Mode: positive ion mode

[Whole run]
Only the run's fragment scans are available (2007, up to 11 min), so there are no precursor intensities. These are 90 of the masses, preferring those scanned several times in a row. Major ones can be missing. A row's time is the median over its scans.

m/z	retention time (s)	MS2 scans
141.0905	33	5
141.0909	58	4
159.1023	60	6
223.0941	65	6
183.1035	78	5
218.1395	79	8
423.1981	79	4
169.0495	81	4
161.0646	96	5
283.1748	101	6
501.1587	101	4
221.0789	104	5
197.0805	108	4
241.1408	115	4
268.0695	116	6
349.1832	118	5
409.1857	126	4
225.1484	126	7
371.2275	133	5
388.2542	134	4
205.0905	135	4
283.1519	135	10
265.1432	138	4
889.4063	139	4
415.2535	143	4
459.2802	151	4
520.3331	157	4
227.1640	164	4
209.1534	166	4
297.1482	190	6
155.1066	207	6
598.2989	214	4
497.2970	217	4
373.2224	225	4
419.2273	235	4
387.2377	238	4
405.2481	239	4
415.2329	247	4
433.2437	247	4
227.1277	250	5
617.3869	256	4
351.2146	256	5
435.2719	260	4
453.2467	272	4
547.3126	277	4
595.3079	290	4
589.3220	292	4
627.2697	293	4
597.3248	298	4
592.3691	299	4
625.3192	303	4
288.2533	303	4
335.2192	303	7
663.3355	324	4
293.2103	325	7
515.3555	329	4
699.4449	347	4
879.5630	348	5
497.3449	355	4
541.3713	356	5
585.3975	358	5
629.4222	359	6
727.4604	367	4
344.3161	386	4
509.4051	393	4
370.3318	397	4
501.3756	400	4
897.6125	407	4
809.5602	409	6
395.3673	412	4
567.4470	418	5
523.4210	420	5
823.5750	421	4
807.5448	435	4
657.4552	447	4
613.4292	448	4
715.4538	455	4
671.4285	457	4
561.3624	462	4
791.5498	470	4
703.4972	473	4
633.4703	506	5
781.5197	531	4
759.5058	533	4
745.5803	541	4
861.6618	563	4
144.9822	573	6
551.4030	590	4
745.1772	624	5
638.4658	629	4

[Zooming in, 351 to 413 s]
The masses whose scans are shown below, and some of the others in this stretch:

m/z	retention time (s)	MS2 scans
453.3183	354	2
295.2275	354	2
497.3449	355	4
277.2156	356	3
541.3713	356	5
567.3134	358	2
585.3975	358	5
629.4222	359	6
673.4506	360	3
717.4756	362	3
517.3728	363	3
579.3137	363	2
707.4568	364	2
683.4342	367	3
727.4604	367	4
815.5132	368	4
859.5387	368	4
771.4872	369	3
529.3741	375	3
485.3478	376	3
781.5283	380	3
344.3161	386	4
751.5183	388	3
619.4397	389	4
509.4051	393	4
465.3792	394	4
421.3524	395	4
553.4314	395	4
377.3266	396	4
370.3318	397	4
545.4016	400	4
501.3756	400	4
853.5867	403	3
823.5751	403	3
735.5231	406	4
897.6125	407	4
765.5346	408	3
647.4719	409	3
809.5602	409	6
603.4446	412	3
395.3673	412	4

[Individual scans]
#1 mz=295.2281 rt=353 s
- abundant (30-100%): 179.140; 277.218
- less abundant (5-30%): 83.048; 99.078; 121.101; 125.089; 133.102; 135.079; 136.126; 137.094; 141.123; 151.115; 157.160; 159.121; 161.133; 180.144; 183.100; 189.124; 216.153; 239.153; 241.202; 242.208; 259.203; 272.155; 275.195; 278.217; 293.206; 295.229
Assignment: The ion is C18H31O3+. A better scan would help confirm this.

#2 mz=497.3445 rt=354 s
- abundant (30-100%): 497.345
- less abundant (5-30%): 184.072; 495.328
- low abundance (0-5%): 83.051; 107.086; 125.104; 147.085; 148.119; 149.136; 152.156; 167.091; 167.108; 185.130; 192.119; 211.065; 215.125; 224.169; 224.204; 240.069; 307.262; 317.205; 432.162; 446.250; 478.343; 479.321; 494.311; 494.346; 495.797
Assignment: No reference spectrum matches. No formula scored well. By mass alone: 107.086 C8H11+.

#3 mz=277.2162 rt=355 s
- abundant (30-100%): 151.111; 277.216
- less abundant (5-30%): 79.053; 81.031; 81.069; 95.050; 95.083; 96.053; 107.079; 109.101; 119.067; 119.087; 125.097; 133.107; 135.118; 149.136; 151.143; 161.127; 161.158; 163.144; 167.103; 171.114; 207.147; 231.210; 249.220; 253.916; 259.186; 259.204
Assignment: Assigned product ions: 249.220 C17H29O+, 231.210 C17H27+, 151.111 C10H15O+, 109.101 C8H13+, 81.069 C6H9+. The ion is C18H29O2+.

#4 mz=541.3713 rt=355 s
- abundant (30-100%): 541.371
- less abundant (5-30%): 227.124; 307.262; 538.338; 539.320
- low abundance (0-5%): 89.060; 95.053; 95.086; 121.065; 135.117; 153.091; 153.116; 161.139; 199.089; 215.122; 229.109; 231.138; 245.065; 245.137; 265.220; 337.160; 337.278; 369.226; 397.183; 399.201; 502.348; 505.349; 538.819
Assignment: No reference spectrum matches. No formula scored well. Losses from the precursor: 2 H2O to 505.349. By mass alone: 161.139 C6H17N4O+, 135.117 C10H15+, 121.065 C8H9O+, 89.060 C4H9O2+. Commonly read as 89.060 (polyethylene glycol unit), though other structures fit.

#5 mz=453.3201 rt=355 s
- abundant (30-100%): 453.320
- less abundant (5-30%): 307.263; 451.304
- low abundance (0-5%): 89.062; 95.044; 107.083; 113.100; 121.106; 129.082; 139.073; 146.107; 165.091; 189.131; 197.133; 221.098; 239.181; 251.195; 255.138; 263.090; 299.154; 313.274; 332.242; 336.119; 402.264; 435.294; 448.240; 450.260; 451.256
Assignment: Tentative composition C24H46NaO6+. A better scan would help confirm this.

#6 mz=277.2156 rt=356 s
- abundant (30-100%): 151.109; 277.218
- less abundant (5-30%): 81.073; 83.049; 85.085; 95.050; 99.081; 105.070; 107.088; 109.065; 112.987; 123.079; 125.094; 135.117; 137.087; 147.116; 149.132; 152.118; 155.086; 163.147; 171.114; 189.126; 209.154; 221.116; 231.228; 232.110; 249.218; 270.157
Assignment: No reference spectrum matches. No formula scored well. By mass alone: 149.132 C11H17+, 147.116 C11H15+, 135.117 C10H15+, 109.065 C7H9O+, 99.081 C6H11O+.

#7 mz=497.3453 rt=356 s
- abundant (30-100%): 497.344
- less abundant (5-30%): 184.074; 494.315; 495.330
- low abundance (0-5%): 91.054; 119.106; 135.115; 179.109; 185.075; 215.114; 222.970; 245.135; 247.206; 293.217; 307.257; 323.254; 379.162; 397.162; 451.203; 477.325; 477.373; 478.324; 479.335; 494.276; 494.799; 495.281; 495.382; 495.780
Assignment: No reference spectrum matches. No formula scored well. Losses from the precursor: H2O to 479.335. By mass alone: 119.106 C6H15O2+, 91.054 C7H7+. Commonly read as 91.054 (benzyl or tropylium), though other structures fit.

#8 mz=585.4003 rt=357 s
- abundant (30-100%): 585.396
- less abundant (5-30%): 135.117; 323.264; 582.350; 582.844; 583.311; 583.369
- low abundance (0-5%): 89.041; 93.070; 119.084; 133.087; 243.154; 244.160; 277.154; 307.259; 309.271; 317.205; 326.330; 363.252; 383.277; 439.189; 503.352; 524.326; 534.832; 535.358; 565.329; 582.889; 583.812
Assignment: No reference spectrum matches. No formula scored well. By mass alone: 135.117 C10H15+, 93.070 C7H9+.

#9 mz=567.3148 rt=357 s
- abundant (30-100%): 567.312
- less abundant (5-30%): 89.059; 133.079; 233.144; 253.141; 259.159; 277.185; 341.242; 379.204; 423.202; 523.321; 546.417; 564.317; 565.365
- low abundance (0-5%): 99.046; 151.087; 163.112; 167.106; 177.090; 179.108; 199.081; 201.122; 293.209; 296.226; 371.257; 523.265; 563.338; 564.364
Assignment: The ion is C28H48NaO10+. This ion alone may not settle the call.

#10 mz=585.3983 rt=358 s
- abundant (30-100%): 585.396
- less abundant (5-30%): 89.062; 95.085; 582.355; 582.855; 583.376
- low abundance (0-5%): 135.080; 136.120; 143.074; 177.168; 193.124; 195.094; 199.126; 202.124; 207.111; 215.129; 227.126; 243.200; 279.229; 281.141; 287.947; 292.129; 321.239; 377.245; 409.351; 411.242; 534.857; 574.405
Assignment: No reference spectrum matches. No formula scored well. By mass alone: 95.085 C7H11+.

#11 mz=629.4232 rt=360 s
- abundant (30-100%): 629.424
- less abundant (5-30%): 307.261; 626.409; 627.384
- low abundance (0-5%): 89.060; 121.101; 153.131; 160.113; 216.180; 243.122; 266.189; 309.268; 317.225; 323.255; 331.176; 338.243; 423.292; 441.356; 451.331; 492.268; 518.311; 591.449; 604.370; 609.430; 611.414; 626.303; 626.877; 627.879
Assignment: Tentative composition C32H62NaO10+. This spectrum alone may not be enough to confirm it.

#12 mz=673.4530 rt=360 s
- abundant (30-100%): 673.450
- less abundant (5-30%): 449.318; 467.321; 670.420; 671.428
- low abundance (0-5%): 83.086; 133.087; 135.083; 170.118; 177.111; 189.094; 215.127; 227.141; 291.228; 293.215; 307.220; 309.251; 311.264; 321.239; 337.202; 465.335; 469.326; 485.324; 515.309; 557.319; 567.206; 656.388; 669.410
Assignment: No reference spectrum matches. No formula scored well. By mass alone: 170.118 C9H16NO2+.

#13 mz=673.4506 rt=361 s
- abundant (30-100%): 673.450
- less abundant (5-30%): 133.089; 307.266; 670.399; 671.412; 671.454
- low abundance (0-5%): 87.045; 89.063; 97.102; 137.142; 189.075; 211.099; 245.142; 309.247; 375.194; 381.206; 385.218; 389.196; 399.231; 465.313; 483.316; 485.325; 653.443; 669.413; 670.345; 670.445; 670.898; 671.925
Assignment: Tentative composition C34H66NaO11+. This spectrum alone may not be enough to confirm it.

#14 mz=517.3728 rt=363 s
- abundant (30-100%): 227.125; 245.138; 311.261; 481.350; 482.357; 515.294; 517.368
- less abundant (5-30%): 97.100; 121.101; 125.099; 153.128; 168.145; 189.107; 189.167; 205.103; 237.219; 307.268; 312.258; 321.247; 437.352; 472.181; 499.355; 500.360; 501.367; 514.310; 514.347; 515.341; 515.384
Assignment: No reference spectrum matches. No formula scored well. Losses from the precursor: 2 H2O to 481.350. By mass alone: 153.128 C10H17O+, 121.101 C9H13+.

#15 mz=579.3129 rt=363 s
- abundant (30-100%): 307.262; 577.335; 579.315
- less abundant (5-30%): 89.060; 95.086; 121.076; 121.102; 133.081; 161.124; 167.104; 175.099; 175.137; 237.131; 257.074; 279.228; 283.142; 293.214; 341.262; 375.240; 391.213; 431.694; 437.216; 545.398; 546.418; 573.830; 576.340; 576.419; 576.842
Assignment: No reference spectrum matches. No formula scored well. By mass alone: 121.076 C7H9N2+, 95.086 C7H11+, 89.060 C4H9O2+.

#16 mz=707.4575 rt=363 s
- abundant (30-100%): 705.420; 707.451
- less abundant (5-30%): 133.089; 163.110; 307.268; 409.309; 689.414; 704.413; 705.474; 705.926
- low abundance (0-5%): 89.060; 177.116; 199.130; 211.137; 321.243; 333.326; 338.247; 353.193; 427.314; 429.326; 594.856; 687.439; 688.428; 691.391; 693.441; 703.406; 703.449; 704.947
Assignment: Tentative composition C34H68NaO13+. A better scan would help confirm this.

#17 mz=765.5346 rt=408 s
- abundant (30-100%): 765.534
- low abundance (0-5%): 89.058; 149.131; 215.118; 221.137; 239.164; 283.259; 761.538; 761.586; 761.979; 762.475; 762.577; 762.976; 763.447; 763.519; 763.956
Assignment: Tentative composition C38H78NaO13+. This ion alone may not settle the call.

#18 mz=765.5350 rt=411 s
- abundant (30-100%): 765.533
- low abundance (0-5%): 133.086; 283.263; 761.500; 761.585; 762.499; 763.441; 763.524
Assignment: Tentative composition C38H78NaO13+. This ion alone may not settle the call.

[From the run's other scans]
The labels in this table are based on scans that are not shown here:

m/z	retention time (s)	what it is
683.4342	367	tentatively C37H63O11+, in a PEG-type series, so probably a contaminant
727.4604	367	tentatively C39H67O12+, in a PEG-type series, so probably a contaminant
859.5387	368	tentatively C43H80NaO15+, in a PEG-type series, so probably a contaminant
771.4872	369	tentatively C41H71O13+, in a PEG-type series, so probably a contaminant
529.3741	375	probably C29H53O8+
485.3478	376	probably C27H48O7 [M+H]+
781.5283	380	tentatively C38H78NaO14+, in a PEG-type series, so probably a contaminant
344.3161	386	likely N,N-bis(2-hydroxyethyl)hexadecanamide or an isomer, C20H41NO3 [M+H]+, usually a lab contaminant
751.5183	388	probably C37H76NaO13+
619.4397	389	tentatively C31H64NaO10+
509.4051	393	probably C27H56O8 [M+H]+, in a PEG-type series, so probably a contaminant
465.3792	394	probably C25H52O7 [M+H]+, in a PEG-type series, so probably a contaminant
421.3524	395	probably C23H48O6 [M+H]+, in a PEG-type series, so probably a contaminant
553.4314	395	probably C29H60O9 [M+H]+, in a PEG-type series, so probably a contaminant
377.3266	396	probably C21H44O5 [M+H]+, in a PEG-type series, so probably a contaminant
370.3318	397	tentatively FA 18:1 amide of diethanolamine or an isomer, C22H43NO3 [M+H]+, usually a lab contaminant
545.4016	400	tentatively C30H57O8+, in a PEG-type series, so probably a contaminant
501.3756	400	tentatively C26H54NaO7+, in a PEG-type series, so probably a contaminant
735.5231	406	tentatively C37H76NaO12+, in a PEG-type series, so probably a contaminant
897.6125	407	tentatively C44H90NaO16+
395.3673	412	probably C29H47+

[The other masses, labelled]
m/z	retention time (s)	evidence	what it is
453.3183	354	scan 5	tentatively C24H46NaO6+, in a PEG-type series, so probably a contaminant
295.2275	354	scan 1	probably C18H31O3+
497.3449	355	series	likely an ethoxylated polymer, one of a series 44.026 Da apart in neutral mass
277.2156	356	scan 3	probably C18H29O2+
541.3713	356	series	likely an ethoxylated polymer, one of a series 44.026 Da apart in neutral mass
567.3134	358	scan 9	probably C28H48NaO10+
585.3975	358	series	likely an ethoxylated polymer, one of a series 44.026 Da apart in neutral mass
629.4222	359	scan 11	tentatively C32H62NaO10+, in a PEG-type series, so probably a contaminant
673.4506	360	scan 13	tentatively C34H66NaO11+, in a PEG-type series, so probably a contaminant
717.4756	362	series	likely an ethoxylated polymer, one of a series 44.026 Da apart in neutral mass
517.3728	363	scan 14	not assigned
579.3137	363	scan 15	not assigned
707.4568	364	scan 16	tentatively C34H68NaO13+
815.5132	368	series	likely an ethoxylated polymer, one of a series 44.026 Da apart in neutral mass
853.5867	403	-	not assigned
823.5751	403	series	likely an ethoxylated polymer, one of a series 44.026 Da apart in neutral mass
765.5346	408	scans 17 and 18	tentatively C38H78NaO13+
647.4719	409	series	likely an ethoxylated polymer, one of a series 44.026 Da apart in neutral mass
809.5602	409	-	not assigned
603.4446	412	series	likely an ethoxylated polymer, one of a series 44.026 Da apart in neutral mass